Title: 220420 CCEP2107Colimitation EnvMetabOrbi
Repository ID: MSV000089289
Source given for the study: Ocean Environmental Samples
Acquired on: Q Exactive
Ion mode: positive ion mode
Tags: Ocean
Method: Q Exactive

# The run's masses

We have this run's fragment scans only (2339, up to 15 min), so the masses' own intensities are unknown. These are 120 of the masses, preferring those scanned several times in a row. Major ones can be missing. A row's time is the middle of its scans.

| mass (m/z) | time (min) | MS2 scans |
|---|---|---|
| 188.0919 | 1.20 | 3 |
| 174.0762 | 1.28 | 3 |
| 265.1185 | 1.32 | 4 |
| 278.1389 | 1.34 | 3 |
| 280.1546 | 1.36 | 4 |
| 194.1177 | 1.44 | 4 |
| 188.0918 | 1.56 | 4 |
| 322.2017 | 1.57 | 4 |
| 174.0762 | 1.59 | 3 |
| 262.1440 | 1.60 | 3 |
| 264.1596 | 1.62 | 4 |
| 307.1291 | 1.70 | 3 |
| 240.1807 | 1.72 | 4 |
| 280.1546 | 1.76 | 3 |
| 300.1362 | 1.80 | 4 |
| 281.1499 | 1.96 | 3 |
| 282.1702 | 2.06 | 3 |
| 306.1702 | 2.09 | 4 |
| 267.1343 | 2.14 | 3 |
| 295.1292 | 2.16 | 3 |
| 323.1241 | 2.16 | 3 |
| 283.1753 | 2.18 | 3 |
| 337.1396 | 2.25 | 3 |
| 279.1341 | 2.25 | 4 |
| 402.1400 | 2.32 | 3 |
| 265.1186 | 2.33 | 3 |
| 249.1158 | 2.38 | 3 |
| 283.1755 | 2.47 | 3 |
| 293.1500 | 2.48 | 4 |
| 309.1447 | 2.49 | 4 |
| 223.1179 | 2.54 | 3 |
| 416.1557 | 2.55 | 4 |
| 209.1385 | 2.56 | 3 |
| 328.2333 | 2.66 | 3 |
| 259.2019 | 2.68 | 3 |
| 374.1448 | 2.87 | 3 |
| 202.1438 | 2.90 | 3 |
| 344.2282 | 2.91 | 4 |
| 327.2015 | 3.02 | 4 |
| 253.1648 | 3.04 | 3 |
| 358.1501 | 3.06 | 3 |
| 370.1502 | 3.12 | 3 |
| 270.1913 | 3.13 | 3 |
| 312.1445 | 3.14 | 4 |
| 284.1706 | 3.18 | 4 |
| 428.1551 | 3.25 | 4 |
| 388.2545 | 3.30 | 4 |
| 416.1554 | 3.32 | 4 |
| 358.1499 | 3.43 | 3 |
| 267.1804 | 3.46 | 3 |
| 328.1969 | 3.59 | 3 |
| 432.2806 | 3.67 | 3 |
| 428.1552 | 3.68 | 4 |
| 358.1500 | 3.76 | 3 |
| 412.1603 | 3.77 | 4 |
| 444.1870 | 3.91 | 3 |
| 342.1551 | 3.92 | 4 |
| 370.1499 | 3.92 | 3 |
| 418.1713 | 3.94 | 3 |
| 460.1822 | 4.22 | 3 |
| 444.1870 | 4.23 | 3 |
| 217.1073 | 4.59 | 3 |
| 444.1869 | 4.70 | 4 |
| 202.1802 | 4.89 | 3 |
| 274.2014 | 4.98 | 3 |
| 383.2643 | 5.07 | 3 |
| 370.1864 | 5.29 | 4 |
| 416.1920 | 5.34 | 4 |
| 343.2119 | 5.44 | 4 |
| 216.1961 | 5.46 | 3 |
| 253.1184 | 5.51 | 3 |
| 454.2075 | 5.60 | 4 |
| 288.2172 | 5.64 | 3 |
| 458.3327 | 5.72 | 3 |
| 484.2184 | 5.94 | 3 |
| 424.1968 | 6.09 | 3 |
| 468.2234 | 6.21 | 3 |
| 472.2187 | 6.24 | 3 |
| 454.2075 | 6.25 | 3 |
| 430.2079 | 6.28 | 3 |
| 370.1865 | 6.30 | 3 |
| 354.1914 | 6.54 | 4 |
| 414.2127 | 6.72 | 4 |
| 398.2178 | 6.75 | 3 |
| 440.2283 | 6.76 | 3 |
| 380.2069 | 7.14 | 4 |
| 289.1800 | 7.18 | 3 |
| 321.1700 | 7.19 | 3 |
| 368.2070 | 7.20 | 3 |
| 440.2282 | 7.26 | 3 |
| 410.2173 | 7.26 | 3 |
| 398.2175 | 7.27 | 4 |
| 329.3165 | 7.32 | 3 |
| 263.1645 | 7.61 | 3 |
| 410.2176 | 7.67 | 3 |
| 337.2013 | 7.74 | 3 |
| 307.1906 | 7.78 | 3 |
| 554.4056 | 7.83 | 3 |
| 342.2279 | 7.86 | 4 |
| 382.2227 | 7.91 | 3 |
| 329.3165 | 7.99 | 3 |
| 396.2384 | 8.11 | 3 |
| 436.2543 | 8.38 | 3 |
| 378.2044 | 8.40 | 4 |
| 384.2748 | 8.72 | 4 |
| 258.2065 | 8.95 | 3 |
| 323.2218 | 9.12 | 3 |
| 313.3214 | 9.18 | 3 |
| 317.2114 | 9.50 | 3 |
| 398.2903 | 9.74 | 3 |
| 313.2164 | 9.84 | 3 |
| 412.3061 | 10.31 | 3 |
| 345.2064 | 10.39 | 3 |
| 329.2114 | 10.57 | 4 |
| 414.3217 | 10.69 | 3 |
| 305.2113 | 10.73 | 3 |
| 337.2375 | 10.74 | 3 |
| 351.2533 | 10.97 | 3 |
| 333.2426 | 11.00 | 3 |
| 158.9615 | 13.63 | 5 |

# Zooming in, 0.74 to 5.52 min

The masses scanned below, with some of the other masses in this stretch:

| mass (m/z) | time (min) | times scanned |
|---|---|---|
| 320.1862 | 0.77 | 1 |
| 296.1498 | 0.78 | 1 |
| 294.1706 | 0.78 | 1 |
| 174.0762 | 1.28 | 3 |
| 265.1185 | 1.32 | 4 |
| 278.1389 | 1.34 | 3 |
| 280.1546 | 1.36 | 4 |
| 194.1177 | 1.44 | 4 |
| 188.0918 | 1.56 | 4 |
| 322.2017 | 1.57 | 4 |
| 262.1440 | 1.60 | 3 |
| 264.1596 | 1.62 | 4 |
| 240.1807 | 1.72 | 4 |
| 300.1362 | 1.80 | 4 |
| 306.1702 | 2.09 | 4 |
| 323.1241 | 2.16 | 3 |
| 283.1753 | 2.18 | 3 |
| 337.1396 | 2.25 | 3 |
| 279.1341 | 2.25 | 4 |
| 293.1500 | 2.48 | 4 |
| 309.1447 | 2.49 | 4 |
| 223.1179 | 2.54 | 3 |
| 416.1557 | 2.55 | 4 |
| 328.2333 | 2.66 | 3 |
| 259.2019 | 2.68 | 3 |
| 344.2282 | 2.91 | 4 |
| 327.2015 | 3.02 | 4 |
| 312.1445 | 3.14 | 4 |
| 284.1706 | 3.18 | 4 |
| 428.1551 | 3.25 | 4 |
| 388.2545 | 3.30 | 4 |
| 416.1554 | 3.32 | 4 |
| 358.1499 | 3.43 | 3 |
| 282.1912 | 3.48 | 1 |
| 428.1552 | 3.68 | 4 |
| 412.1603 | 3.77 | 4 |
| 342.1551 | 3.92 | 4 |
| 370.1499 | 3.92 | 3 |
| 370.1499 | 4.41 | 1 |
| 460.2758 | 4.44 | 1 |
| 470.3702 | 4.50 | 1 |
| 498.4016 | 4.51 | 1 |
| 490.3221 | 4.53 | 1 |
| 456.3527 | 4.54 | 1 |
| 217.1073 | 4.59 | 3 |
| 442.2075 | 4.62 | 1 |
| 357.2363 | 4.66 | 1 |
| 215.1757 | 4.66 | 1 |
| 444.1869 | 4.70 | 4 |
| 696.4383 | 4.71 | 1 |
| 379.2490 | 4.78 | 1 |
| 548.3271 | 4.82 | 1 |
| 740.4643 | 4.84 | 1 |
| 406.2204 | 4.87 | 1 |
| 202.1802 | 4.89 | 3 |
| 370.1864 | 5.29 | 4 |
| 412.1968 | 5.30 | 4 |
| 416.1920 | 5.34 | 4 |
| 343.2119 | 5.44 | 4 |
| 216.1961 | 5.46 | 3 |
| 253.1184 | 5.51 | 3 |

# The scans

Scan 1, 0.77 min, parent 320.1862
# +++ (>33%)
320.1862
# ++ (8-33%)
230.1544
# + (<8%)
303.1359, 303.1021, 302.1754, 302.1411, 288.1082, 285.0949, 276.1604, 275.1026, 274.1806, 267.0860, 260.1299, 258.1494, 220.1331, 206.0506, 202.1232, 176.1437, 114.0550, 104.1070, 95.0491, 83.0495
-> Ion formula probably C18H26NO4+. Estimated probability 0.85.
Peak formulas, by exact mass:
  83.0495 C5H7O+
  95.0491 C6H7O+
  104.1070 C5H14NO+
  114.0550 C5H8NO2+
  176.1437 C12H18N+
  202.1232 C13H16NO+
  220.1331 C13H18NO2+
  230.1544 C15H20NO+
  258.1494 C16H20NO2+
  274.1806 C17H24NO2+
  276.1604 C16H22NO3+
  302.1754 C18H24NO3+
  320.1862 C18H26NO4+ precursor

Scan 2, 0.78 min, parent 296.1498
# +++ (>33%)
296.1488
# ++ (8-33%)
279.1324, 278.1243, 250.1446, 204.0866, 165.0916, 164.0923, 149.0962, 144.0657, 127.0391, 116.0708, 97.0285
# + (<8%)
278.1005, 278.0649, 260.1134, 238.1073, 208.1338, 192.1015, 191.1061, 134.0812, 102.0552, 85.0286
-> Ion C15H22NO5+, likely [M+H]+ of C15H21NO5; structure open. Estimated probability 0.85.
Peak formulas, by exact mass:
  85.0286 C4H5O2+
  97.0285 C5H5O2+
  102.0552 C4H8NO2+
  116.0708 C5H10NO2+
  127.0391 C6H7O3+
  134.0812 C5H12NO3+
  144.0657 C6H10NO3+
  149.0962 C10H13O+
  164.0923 C6H14NO4+
  165.0916 C10H13O2+
  191.1061 C12H15O2+
  192.1015 C11H14NO2+
  204.0866 C8H14NO5+
  208.1338 C12H18NO2+
  238.1073 C12H16NO4+
  250.1446 C14H20NO3+
  296.1488 C15H22NO5+ precursor

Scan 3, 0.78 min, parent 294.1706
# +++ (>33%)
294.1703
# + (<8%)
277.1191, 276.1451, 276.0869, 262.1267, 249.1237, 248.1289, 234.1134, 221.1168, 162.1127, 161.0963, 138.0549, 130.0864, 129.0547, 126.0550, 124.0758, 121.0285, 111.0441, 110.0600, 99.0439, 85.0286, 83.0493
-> Ion formula probably C16H24NO4+. Estimated probability 0.59.
Peak formulas, by exact mass:
  83.0493 C5H7O+
  85.0286 C4H5O2+
  99.0439 C5H7O2+
  110.0600 C6H8NO+
  111.0441 C6H7O2+
  121.0285 C7H5O2+
  124.0758 C7H10NO+
  126.0550 C6H8NO2+
  129.0547 C6H9O3+
  130.0864 C6H12NO2+
  138.0549 C7H8NO2+
  161.0963 C11H13O+
  162.1127 C7H16NO3+
  221.1168 C13H17O3+
  234.1134 C13H16NO3+
  248.1289 C14H18NO3+
  294.1703 C16H24NO4+ precursor

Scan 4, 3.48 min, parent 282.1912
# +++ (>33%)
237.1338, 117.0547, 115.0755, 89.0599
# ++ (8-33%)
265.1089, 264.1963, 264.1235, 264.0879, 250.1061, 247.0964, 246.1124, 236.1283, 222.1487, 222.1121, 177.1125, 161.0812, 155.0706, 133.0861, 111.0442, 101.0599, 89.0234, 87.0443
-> Ion C12H28NO6+, likely [M+NH4]+ of C12H24O6; structure open. Estimated probability 0.78.
Peak formulas, by exact mass:
  87.0443 C4H7O2+
  89.0234 C3H5O3+
  89.0599 C4H9O2+
  101.0599 C5H9O2+
  111.0442 C6H7O2+
  115.0755 C6H11O2+
  117.0547 C5H9O3+
  155.0706 C8H11O3+
  177.1125 C8H17O4+
  237.1338 C10H21O6+

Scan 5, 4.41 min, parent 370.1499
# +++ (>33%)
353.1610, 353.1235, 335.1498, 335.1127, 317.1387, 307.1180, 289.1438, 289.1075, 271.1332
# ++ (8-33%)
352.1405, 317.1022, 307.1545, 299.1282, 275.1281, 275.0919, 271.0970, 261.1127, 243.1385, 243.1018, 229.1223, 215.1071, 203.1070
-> Ion C17H24NO8+, likely [M+NH4]+ of C17H20O8; structure open. Estimated probability 0.88.
Peak formulas, by exact mass:
  203.1070 C13H15O2+
  215.1071 C14H15O2+
  229.1223 C15H17O2+
  243.1018 C15H15O3+
  243.1385 C16H19O2+
  261.1127 C15H17O4+
  271.0970 C16H15O4+
  275.0919 C15H15O5+
  275.1281 C16H19O4+
  289.1075 C16H17O5+
  307.1180 C16H19O6+
  317.1022 C17H17O6+
  335.1127 C17H19O7+
  352.1405 C17H22NO7+
  353.1235 C17H21O8+

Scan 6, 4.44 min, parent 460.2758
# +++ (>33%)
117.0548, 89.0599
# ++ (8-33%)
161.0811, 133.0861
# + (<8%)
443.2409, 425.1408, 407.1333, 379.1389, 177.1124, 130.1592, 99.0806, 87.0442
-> Likely COC(=O)COCCOCCOCCOCCOCCOCCOCCOCCO (C19H38O11, [M+NH4]+). Estimated probability 0.73. Class: Carboxylic acids and derivatives.
Candidates for C19H38O11 [M+NH4]+, with the chance of each:
  0.73 COC(=O)COCCOCCOCCOCCOCCOCCOCCOCCO
  0.05 O=C(O)CCOCCOCCOCCOCCOCCOCCOCCOCCO
  0.22 other
Peak formulas, by exact mass:
  87.0442 C4H7O2+
  89.0599 C4H9O2+ (*CCOCCO)
  117.0548 C5H9O3+
  161.0811 C7H13O4+
  177.1124 C8H17O4+ (*CCOCCOCCOCCO)

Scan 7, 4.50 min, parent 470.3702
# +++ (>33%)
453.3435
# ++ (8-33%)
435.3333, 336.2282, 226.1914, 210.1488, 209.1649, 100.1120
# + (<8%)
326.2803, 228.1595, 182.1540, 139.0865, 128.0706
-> [M+NH4]+ of C24H44N4O4; best candidate, uncertain: O=C1CCCCC(=O)NCCCCCCNC(=O)CCCCC(=O)NCCCCCCN1. Estimated probability 0.68. Class: Lactams.
Candidates for C24H44N4O4 [M+NH4]+, with the chance of each:
  0.68 O=C1CCCCC(=O)NCCCCCCNC(=O)CCCCC(=O)NCCCCCCN1
  0.32 other
Peak formulas, by exact mass:
  100.1120 C6H14N+
  182.1540 C11H20NO+
  209.1649 C12H21N2O+
  210.1488 C12H20NO2+
  226.1914 C12H24N3O+
  326.2803 C18H36N3O2+
  435.3333 C24H43N4O3+
  453.3435 C24H45N4O4+

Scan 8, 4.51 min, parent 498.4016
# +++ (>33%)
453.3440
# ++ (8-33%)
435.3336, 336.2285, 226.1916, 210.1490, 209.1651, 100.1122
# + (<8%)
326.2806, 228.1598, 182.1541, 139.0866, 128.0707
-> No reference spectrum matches. No confident formula. Mass differences fit C2H7N to 453.3440. Small ions: 100.1122 C6H14N+.

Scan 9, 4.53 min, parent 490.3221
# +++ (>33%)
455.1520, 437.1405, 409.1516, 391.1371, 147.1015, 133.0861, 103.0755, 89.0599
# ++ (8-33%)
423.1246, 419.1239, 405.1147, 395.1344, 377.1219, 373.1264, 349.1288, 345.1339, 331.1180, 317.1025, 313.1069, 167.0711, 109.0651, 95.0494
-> Ion C21H48NO11+, likely [M+NH4]+ of C21H44O11; structure open. Much of the strong signal is not assigned to this ion.

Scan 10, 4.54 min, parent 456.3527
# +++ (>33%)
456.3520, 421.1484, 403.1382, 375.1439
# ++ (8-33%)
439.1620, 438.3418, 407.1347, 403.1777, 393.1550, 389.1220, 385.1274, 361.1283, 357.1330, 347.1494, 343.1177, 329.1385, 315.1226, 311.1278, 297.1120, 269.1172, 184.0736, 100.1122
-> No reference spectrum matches. No confident formula. Mass differences fit H2O to 438.3418. Small ions: 100.1122 C6H14N+.

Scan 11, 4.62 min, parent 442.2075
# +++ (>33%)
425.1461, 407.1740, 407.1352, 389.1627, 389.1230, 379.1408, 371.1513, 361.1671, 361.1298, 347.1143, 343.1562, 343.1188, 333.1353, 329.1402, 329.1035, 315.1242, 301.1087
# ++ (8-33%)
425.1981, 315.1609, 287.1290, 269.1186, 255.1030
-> Ion formula C21H32NO9+; adduct and structure open. This scan alone may not settle the call.

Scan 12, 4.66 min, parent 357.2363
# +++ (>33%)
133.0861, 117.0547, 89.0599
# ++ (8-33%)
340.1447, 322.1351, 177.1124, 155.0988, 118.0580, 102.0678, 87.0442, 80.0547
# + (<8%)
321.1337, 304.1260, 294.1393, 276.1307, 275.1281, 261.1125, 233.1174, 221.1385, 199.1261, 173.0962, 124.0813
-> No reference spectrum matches. No confident formula. Small ions: 117.0547 C5H9O3+, 89.0599 C4H9O2+, 87.0442 C4H7O2+. Possible markers: 89.0599 (polyethylene glycol unit).

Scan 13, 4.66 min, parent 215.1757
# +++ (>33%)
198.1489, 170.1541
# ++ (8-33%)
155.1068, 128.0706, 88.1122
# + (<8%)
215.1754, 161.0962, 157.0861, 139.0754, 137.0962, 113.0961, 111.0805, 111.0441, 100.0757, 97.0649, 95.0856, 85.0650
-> [M+H]+ of C11H22N2O2; best candidate, uncertain: N'-pentylhexanediamide, CCCCCNC(=O)CCCCC(N)=O. Estimated probability 0.53. Class: Fatty Acyls.
Candidates for C11H22N2O2 [M+H]+, with the chance of each:
  0.53 N'-pentylhexanediamide, CCCCCNC(=O)CCCCC(N)=O
  0.09 N'-(3-methylbutyl)hexanediamide, CC(C)CCNC(=O)CCCCC(N)=O
  0.38 other
Peak formulas, by exact mass:
  85.0650 C5H9O+
  88.1122 C5H14N+
  95.0856 C7H11+
  97.0649 C6H9O+
  100.0757 C5H10NO+
  111.0441 C6H7O2+
  111.0805 C7H11O+
  113.0961 C7H13O+
  128.0706 C6H10NO2+
  155.1068 C9H15O2+
  170.1541 C10H20NO+
  198.1489 C11H20NO2+
  215.1754 C11H23N2O2+ precursor

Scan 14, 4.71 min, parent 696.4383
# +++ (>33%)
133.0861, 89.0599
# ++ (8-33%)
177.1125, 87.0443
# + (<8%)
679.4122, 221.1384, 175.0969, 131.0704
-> Likely HO-PEG15-OH, OCCOCCOCCOCCOCCOCCOCCOCCOCCOCCOCCOCCOCCOCCOCCO (C30H62O16, [M+NH4]+). Estimated probability 0.89. Class: Organooxygen compounds.
Candidates for C30H62O16 [M+NH4]+, with the chance of each:
  0.89 HO-PEG15-OH, OCCOCCOCCOCCOCCOCCOCCOCCOCCOCCOCCOCCOCCOCCOCCO
  0.11 other
Peak formulas, by exact mass:
  87.0443 C4H7O2+
  89.0599 C4H9O2+ (*CCOCCO)
  131.0704 C6H11O3+
  177.1125 C8H17O4+ (*CCOCCOCCOCCO)

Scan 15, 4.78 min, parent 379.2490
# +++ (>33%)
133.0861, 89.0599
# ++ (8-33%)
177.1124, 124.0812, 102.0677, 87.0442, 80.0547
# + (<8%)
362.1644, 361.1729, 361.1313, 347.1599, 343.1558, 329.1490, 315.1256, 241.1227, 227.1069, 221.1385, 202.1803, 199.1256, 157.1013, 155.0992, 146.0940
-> Ion formula probably C22H35O5+. Estimated probability 0.74.
Peak formulas, by exact mass:
  87.0442 C4H7O2+

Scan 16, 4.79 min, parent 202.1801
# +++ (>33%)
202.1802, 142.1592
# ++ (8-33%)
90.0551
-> Ion C11H24NO2+, likely [M+H]+ of C11H23NO2; structure open. Estimated probability 0.97. Class: Carboxylic acids and derivatives.
Peak formulas, by exact mass:
  90.0551 C3H8NO2+
  142.1592 C9H20N+
  202.1802 C11H24NO2+ precursor

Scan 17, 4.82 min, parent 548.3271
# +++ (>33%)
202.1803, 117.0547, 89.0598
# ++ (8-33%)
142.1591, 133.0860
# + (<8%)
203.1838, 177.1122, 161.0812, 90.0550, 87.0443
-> Ion formula C23H50NO13+; adduct and structure open. This scan alone may not settle the call. Estimated probability 0.95.
Peak formulas, by exact mass:
  87.0443 C4H7O2+
  89.0598 C4H9O2+
  117.0547 C5H9O3+
  161.0812 C7H13O4+
  177.1122 C8H17O4+
  202.1803 C11H24NO2+

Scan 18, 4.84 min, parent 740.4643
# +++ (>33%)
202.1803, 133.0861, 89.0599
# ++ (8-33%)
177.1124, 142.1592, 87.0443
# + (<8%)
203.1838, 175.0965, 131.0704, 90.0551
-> Ion formula probably C32H70NO17+. Estimated probability 0.89. Class: Organooxygen compounds. This scan alone may not settle the call.
Peak formulas, by exact mass:
  87.0443 C4H7O2+
  89.0599 C4H9O2+
  131.0704 C6H11O3+
  177.1124 C8H17O4+
  202.1803 C11H24NO2+

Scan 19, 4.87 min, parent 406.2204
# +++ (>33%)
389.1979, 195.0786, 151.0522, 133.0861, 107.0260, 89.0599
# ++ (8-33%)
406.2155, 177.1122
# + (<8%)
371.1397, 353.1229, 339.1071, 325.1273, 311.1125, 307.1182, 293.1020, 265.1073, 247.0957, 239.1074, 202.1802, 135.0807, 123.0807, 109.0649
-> [M+NH4]+ of C16H33ClO8; best candidate, uncertain: OCCOCCOCCOCCOCCOCCOCCOCCCl. Estimated probability 0.66. Class: Organooxygen compounds.
Candidates for C16H33ClO8 [M+NH4]+, with the chance of each:
  0.66 OCCOCCOCCOCCOCCOCCOCCOCCCl
  0.34 other
Peak formulas, by exact mass:
  89.0599 C4H9O2+
  107.0260 C4H8ClO+
  109.0649 C7H9O+
  151.0522 C6H12ClO2+
  177.1122 C8H17O4+
  195.0786 C8H16ClO3+
  202.1802 C11H24NO2+

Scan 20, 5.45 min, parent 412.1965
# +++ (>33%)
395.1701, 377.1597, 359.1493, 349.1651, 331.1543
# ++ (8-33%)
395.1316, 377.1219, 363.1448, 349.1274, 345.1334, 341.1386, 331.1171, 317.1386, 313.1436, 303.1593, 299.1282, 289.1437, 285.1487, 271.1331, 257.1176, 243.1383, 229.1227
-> Ion C20H30NO8+, likely [M+NH4]+ of C20H26O8; structure open. Estimated probability 0.97.
Peak formulas, by exact mass:
  229.1227 C15H17O2+
  243.1383 C16H19O2+
  271.1331 C17H19O3+
  285.1487 C18H21O3+
  289.1437 C17H21O4+
  299.1282 C18H19O4+
  303.1593 C18H23O4+
  313.1436 C19H21O4+
  317.1386 C18H21O5+
  331.1171 C18H19O6+
  331.1543 C19H23O5+
  341.1386 C20H21O5+
  345.1334 C19H21O6+
  349.1651 C19H25O6+
  359.1493 C20H23O6+
  363.1448 C19H23O7+
  377.1597 C20H25O7+
  395.1701 C20H27O8+

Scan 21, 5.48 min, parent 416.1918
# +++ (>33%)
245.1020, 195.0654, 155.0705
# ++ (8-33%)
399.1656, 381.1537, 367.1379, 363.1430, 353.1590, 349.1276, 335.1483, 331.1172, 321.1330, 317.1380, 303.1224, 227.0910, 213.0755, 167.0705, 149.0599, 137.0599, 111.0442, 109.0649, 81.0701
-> Ion C19H30NO9+, likely [M+NH4]+ of C19H26O9; structure open. Estimated probability 0.97.
Peak formulas, by exact mass:
  81.0701 C6H9+
  109.0649 C7H9O+
  111.0442 C6H7O2+
  137.0599 C8H9O2+
  149.0599 C9H9O2+
  155.0705 C8H11O3+
  167.0705 C9H11O3+
  195.0654 C10H11O4+
  213.0755 C10H13O5+
  227.0910 C11H15O5+
  245.1020 C11H17O6+
  303.1224 C17H19O5+
  317.1380 C18H21O5+
  321.1330 C17H21O6+
  331.1172 C18H19O6+
  335.1483 C18H23O6+
  349.1276 C18H21O7+
  353.1590 C18H25O7+
  399.1656 C19H27O9+

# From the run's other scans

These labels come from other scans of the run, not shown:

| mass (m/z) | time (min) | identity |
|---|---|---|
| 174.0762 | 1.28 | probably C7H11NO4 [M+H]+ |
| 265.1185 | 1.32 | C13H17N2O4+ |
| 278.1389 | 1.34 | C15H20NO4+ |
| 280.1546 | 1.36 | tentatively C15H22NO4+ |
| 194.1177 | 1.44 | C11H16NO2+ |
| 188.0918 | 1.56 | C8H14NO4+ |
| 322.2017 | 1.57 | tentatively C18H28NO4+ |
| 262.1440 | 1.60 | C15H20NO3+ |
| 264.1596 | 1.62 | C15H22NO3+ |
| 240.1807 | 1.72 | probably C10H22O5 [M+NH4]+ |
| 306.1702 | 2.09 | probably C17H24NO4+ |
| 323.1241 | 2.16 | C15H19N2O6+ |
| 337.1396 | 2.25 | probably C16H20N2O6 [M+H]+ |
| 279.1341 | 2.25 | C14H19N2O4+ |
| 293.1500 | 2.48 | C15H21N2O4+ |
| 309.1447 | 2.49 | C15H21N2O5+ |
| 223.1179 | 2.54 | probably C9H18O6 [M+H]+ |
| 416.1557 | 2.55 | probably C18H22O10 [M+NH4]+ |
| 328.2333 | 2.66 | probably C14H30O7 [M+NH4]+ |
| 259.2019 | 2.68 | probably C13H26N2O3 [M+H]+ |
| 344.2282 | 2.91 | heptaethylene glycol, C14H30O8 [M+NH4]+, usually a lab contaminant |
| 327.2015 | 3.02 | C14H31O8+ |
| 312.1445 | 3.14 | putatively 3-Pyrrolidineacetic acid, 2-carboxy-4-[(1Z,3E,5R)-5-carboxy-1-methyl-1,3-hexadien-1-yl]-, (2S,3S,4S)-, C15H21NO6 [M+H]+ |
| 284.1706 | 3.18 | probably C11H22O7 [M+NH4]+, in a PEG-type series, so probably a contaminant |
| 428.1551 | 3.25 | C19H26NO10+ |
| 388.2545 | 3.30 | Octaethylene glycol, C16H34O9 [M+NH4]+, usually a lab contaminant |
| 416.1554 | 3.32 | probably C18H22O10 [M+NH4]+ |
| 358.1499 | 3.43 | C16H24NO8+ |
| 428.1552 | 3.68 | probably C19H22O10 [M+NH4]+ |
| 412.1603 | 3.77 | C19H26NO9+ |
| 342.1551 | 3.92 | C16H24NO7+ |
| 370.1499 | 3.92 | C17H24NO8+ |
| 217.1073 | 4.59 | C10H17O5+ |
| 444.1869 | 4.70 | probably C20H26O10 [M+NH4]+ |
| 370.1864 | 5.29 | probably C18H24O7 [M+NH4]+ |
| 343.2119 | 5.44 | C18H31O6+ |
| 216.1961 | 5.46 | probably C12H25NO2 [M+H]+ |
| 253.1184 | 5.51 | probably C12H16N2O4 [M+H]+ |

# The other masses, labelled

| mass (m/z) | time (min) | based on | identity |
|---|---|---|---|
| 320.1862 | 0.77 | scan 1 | tentatively C18H26NO4+ |
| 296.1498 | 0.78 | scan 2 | probably C15H21NO5 [M+H]+ |
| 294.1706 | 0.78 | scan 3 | tentatively C16H24NO4+ |
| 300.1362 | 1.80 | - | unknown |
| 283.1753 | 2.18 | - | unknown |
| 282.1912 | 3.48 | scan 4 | probably C12H24O6 [M+NH4]+ |
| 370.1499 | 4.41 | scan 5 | probably C17H20O8 [M+NH4]+ |
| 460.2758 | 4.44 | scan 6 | likely COC(=O)COCCOCCOCCOCCOCCOCCOCCOCCO, C19H38O11 [M+NH4]+, usually a lab contaminant |
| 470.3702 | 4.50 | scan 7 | tentatively O=C1CCCCC(=O)NCCCCCCNC(=O)CCCCC(=O)NCCCCCCN1, C24H44N4O4 [M+NH4]+, usually a lab contaminant |
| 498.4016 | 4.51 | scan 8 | unknown |
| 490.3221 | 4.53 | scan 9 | probably C21H44O11 [M+NH4]+ (the spectrum may be mixed), in a PEG-type series, so probably a contaminant |
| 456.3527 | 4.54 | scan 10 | unknown |
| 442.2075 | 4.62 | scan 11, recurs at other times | probably C21H32NO9+ (perhaps background, or a peak's tail) |
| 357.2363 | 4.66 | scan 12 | unknown |
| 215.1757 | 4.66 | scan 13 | tentatively N'-pentylhexanediamide, C11H22N2O2 [M+H]+ |
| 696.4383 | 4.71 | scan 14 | likely HO-PEG15-OH, C30H62O16 [M+NH4]+, usually a lab contaminant |
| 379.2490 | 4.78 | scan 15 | tentatively C22H35O5+ |
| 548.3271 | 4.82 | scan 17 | probably C23H50NO13+ |
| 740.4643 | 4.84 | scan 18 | tentatively C32H70NO17+, in a PEG-type series, so probably a contaminant |
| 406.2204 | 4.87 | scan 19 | tentatively OCCOCCOCCOCCOCCOCCOCCOCCCl, C16H33ClO8 [M+NH4]+, usually a lab contaminant |
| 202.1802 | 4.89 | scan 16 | probably C11H23NO2 [M+H]+ |
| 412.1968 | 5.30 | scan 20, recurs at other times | probably C20H26O8 [M+NH4]+ (perhaps background, or a peak's tail) |
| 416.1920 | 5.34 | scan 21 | probably C19H26O9 [M+NH4]+ |